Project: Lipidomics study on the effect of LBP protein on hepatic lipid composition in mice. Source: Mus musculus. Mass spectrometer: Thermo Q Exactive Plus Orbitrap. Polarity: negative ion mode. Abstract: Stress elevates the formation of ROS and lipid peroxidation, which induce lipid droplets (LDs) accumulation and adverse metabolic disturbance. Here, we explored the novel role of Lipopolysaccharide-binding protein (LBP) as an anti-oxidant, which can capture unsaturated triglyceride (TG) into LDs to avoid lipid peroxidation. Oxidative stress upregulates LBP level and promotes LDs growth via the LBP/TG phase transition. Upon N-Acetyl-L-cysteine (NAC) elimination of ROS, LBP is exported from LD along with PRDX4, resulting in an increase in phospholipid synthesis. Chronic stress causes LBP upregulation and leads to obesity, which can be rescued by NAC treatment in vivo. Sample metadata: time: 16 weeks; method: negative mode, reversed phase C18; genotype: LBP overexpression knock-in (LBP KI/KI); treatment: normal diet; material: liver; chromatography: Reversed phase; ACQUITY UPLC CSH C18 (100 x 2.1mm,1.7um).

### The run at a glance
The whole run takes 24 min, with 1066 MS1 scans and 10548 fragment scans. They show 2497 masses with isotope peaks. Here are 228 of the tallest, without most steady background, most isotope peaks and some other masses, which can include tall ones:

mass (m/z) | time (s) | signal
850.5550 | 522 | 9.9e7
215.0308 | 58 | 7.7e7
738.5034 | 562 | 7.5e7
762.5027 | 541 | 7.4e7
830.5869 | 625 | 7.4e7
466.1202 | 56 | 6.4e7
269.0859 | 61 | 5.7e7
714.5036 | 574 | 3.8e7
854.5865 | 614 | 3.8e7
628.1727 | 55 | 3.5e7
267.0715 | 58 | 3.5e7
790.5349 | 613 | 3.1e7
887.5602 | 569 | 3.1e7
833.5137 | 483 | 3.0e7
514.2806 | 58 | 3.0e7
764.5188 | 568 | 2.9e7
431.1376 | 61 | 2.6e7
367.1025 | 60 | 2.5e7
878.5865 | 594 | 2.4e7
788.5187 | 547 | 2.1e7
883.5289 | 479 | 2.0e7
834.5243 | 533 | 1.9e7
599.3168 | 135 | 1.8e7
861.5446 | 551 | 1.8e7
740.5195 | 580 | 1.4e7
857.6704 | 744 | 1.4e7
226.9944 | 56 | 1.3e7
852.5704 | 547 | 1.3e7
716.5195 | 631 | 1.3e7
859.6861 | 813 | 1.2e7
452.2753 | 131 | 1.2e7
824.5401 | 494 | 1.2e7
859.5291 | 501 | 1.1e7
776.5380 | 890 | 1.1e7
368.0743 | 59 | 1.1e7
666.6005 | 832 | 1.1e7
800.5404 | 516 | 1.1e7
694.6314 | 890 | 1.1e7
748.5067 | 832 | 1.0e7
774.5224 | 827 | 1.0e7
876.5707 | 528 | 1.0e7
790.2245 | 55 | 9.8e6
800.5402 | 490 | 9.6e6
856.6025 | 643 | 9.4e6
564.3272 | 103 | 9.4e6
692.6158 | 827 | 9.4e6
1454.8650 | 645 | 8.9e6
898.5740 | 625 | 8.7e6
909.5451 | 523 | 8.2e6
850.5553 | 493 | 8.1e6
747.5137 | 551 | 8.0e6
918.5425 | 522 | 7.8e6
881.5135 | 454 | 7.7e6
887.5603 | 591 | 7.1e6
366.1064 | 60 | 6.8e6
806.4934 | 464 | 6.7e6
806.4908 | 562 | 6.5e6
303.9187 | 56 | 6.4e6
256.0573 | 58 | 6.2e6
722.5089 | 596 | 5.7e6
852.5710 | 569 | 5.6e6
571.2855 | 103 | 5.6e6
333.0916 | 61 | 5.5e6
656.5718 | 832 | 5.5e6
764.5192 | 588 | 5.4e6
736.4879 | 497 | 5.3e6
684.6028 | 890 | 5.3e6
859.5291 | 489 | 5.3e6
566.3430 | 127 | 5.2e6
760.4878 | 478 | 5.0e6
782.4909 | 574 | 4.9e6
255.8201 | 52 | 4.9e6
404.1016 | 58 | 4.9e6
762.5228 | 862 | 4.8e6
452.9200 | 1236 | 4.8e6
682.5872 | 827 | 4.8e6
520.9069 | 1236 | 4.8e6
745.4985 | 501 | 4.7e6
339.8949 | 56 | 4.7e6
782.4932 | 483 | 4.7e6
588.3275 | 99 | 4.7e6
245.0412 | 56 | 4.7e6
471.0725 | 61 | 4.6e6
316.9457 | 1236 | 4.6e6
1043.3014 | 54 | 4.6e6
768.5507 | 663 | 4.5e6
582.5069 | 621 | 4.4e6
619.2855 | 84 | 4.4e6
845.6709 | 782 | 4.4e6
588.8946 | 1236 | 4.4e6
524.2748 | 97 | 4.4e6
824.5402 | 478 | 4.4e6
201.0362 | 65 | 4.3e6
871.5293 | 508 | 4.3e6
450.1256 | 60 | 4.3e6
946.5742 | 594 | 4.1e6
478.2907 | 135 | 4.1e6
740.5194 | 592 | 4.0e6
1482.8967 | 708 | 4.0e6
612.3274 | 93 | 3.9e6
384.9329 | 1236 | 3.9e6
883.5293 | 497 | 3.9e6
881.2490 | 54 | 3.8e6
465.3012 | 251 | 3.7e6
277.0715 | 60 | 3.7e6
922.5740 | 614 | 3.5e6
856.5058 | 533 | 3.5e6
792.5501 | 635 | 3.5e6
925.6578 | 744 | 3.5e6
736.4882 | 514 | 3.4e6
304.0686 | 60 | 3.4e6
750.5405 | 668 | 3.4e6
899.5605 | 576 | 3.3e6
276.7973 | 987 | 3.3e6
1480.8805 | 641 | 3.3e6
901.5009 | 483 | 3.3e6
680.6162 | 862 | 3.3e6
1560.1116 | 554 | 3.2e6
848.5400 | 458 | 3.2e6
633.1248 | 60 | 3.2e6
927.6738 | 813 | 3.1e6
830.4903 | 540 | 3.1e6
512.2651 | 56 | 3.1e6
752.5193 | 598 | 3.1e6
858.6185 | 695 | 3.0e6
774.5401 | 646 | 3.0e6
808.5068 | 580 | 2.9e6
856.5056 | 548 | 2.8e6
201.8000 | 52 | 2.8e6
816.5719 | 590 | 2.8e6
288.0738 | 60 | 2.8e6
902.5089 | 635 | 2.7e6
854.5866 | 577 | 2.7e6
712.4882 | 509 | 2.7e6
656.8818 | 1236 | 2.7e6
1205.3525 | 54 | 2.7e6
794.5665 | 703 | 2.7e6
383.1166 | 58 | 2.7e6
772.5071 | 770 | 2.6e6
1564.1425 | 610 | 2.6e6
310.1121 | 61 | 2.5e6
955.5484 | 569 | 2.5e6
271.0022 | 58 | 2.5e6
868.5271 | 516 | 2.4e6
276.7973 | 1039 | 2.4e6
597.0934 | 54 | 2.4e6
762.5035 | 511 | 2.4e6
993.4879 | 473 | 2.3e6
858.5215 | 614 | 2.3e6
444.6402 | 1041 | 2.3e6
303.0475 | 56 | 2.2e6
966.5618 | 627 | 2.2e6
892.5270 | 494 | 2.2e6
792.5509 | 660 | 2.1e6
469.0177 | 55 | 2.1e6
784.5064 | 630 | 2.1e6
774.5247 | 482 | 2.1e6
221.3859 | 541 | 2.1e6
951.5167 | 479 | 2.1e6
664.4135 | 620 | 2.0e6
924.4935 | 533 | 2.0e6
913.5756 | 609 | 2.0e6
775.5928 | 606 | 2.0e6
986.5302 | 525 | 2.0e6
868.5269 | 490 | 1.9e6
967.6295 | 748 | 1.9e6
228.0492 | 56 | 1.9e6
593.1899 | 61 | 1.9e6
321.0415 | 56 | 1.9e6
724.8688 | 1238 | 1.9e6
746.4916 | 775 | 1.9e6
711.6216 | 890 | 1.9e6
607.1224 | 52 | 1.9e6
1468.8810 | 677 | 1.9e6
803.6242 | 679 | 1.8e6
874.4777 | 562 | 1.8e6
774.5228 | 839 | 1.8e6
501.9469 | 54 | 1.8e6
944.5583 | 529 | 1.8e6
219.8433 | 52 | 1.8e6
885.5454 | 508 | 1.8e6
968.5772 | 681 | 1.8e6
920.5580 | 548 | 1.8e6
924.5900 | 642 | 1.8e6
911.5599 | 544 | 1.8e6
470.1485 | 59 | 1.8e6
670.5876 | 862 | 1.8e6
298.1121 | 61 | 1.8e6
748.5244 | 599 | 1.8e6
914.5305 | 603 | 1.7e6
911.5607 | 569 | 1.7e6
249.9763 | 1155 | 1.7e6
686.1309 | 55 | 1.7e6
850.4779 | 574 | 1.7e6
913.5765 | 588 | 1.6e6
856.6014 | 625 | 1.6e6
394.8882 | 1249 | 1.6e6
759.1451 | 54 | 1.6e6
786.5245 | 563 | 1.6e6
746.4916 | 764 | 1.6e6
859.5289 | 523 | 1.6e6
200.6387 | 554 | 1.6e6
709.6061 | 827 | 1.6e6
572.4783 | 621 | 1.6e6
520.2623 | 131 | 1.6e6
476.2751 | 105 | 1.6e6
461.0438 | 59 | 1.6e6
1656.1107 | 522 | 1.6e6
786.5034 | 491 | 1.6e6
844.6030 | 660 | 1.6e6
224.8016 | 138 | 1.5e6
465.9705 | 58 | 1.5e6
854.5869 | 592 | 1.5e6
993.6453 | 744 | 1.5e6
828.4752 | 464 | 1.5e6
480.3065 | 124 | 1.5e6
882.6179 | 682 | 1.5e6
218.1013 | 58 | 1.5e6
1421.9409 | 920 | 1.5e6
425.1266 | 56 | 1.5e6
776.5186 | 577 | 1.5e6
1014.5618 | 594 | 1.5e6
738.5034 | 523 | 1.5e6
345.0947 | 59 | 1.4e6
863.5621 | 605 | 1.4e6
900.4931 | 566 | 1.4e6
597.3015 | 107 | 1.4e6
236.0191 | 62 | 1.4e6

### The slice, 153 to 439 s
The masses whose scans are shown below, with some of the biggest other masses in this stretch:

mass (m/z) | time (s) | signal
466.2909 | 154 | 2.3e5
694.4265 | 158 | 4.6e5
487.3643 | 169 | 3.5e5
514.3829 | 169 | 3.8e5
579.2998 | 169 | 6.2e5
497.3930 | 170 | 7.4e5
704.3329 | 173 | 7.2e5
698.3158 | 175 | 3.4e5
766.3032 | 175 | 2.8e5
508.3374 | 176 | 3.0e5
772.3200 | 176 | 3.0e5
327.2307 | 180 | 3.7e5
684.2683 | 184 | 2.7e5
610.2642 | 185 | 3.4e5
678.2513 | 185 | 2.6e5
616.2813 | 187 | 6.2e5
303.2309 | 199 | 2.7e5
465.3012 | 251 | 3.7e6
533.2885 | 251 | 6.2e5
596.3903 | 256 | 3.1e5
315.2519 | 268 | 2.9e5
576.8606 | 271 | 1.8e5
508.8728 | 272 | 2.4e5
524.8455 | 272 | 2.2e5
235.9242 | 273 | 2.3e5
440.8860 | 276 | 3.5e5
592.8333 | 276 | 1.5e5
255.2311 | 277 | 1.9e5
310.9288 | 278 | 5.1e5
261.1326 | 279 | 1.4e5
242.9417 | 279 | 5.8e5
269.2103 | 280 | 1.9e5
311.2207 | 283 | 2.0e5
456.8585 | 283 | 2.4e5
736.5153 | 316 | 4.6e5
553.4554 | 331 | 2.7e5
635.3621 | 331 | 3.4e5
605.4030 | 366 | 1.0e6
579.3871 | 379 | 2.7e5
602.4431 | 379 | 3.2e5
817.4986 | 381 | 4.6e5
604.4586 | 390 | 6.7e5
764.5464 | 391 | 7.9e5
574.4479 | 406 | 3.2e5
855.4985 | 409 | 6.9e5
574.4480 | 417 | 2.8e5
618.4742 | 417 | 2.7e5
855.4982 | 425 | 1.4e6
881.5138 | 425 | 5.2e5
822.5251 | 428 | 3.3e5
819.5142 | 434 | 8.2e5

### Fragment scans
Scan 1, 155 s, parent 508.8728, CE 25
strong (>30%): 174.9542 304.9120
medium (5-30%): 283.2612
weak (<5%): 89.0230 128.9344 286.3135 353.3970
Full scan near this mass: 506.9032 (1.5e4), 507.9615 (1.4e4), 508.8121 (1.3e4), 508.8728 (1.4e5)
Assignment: Reads as inorganic or metal-containing ion. (p = 0.80)

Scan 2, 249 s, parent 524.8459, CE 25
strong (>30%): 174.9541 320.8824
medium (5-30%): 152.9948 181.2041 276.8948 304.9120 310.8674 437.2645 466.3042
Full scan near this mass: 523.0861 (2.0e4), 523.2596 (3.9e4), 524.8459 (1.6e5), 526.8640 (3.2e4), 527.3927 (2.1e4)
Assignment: Reads as inorganic or metal-containing ion. (p = 0.80)

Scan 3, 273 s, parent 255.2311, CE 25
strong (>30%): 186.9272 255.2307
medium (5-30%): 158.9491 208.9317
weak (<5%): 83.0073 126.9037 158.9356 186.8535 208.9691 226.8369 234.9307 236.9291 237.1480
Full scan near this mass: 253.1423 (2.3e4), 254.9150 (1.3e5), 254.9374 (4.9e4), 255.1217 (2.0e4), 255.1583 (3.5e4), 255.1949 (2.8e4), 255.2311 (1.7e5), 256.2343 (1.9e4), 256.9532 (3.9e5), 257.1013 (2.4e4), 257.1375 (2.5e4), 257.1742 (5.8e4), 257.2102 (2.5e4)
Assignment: Reads as inorganic or metal-containing ion. (p = 0.80) The spectrum may be mixed.

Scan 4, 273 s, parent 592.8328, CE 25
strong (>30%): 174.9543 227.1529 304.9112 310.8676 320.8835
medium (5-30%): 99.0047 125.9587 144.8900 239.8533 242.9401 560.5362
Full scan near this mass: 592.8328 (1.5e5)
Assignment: Reads as inorganic or metal-containing ion. (p = 0.80)

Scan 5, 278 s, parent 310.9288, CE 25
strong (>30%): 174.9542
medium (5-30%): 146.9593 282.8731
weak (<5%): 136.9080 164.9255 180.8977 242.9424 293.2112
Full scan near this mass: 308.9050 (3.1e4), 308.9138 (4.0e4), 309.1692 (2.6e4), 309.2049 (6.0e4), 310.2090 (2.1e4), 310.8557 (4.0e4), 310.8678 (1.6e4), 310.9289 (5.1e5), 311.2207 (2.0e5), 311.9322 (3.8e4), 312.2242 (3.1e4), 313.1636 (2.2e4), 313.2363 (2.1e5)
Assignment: Reads as inorganic or metal-containing ion. (p = 0.80)

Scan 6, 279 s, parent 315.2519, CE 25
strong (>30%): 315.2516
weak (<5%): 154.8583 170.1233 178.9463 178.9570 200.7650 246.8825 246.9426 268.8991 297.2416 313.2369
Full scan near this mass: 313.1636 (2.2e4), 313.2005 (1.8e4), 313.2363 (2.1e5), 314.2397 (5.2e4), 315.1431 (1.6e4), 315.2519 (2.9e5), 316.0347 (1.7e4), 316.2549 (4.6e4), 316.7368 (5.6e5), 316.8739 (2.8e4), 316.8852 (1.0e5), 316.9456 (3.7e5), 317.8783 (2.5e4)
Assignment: Composition C18H35O4-; not identified further. A better scan would help confirm this.

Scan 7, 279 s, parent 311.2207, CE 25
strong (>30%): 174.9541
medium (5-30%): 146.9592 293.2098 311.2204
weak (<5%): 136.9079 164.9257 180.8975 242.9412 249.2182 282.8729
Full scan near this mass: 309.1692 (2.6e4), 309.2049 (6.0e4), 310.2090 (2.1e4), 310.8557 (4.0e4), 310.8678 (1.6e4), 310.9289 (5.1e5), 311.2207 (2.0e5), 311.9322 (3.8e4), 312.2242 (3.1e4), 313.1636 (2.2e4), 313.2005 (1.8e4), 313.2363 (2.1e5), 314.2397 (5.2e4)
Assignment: Tentative composition C18H31O4-. The call may need more than this one scan. Much of the strong signal is not assigned to this ion. The spectrum may be mixed.

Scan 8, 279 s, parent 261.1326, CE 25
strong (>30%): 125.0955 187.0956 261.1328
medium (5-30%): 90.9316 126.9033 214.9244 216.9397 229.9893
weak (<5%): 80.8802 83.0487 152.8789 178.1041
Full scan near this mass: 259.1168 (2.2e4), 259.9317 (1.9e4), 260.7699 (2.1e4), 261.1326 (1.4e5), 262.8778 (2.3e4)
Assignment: Tentative composition C12H21O6-. A better scan would help confirm this. (p = 0.88).
Peak formulas, by exact mass: 261.1328 precursor | 187.0956 C9H15O4- | 125.0955 C8H13O-

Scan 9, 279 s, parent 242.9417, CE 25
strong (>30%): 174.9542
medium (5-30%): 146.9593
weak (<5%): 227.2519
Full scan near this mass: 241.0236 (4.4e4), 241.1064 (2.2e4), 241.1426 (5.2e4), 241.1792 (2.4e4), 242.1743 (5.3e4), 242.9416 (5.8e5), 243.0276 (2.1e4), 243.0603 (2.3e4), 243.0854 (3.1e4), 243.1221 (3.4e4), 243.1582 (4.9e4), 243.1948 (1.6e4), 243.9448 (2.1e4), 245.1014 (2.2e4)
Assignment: Reads as inorganic or metal-containing ion. A better scan would help confirm this. (p = 0.78)

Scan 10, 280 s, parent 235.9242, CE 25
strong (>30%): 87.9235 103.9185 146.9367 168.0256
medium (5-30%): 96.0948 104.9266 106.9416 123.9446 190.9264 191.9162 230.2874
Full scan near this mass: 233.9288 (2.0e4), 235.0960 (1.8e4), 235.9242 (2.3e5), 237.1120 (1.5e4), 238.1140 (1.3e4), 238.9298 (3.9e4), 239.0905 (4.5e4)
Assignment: Reads as inorganic or metal-containing ion. (p = 0.80)

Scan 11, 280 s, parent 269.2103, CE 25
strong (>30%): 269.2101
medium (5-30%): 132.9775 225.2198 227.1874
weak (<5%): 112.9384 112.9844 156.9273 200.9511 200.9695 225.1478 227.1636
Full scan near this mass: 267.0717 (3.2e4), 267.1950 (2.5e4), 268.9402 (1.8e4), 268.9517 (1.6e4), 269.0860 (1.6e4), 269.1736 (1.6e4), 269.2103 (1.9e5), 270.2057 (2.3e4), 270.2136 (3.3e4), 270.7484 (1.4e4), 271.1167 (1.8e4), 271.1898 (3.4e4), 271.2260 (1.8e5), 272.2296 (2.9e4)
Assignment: Tentative composition C16H29O3-. A better scan would help confirm this.

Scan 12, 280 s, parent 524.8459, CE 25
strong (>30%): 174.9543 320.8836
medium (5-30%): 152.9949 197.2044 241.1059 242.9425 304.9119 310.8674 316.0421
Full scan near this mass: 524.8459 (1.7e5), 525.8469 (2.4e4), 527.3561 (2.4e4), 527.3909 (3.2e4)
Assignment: Reads as inorganic or metal-containing ion. (p = 0.80)

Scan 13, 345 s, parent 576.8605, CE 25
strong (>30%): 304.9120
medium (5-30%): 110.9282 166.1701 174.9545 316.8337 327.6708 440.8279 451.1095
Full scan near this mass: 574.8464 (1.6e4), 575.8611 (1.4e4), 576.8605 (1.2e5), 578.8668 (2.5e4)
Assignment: Reads as inorganic or metal-containing ion. (p = 0.80)

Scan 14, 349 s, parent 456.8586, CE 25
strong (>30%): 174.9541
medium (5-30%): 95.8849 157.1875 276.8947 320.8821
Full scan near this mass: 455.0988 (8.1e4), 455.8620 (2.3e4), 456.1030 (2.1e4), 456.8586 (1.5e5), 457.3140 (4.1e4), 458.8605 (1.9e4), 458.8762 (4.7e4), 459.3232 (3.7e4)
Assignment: Reads as inorganic or metal-containing ion. (p = 0.80)

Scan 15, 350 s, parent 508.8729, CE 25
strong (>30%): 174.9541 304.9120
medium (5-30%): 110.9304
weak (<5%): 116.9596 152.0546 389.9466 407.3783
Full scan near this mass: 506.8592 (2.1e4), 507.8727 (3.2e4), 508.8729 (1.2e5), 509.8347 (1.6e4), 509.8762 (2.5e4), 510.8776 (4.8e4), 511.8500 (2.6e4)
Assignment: Reads as inorganic or metal-containing ion. A better scan would help confirm this. (p = 0.78)

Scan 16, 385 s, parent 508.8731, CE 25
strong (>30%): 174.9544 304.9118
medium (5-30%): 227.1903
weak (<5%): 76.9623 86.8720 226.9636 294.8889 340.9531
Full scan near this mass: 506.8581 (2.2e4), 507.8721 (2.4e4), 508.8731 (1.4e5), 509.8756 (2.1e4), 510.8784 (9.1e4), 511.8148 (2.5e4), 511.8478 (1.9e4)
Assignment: Reads as inorganic or metal-containing ion. (p = 0.80)

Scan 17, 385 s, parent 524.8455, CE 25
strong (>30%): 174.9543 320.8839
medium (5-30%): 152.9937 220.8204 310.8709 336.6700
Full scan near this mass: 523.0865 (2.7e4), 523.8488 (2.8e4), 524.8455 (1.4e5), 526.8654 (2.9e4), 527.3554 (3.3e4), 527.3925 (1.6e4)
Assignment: Reads as inorganic or metal-containing ion. (p = 0.80)

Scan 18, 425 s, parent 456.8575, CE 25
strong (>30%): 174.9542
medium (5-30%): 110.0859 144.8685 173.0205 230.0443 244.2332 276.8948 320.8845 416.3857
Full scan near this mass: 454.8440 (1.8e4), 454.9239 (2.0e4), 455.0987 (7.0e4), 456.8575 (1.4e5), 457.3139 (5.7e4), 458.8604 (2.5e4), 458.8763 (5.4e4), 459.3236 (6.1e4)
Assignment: Reads as inorganic or metal-containing ion. (p = 0.80)

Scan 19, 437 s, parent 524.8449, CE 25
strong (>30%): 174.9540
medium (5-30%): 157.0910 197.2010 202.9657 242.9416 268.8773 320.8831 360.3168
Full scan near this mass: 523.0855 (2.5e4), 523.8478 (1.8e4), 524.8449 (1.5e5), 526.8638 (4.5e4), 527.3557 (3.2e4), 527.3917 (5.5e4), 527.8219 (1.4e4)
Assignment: Reads as inorganic or metal-containing ion. (p = 0.80)

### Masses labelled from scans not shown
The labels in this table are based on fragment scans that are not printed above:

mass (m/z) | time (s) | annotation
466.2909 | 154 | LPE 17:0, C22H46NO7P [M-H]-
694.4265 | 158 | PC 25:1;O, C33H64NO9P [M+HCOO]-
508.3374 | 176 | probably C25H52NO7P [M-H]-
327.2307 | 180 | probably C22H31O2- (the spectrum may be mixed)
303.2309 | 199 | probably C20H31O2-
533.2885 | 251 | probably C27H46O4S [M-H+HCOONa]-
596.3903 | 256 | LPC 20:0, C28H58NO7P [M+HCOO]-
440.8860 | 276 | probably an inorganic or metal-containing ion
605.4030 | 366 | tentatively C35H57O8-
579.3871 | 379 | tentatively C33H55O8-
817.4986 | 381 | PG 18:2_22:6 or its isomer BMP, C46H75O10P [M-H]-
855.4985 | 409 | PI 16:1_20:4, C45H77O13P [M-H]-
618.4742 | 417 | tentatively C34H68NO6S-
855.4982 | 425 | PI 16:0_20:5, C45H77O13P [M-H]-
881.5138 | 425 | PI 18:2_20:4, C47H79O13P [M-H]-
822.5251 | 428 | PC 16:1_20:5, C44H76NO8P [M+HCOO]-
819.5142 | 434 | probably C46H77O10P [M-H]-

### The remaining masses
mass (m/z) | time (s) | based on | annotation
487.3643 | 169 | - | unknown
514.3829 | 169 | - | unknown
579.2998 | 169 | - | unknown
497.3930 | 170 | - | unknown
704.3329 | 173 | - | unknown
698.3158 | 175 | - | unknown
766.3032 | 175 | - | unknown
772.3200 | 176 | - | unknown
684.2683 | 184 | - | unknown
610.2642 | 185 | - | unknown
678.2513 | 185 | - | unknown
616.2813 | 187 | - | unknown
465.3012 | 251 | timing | probably [M-H]- of the molecule that gives 533.2885 (C27H46O4S)
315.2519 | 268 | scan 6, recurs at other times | probably C18H35O4- (perhaps background, or a peak's tail)
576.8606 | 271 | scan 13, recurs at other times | probably an inorganic or metal-containing ion (perhaps background, or a peak's tail)
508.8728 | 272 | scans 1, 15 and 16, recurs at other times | probably an inorganic or metal-containing ion (perhaps background, or a peak's tail)
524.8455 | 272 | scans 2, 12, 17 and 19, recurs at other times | probably an inorganic or metal-containing ion (perhaps background, or a peak's tail)
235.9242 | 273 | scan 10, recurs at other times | probably an inorganic or metal-containing ion (perhaps background, or a peak's tail)
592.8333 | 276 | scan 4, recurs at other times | probably an inorganic or metal-containing ion (perhaps background, or a peak's tail)
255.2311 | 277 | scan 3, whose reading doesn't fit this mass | unknown
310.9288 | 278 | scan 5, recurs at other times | probably an inorganic or metal-containing ion (perhaps background, or a peak's tail)
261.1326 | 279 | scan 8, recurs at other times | tentatively C12H21O6- (perhaps background, or a peak's tail)
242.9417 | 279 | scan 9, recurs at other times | probably an inorganic or metal-containing ion (perhaps background, or a peak's tail)
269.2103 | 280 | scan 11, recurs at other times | tentatively C16H29O3- (perhaps background, or a peak's tail)
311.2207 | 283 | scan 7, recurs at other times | tentatively C18H31O4- (the spectrum may be mixed) (perhaps background, or a peak's tail)
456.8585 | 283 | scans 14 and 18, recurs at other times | probably an inorganic or metal-containing ion (perhaps background, or a peak's tail)
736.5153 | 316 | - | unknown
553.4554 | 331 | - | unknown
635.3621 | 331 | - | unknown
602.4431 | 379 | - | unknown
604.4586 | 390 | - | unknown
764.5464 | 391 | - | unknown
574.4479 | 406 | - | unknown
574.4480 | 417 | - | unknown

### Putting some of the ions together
- At 251 s, 2 masses probably come from one molecule, C27H46O4S: 533.2885 [M-H+HCOONa]- and 465.3012 [M-H]-.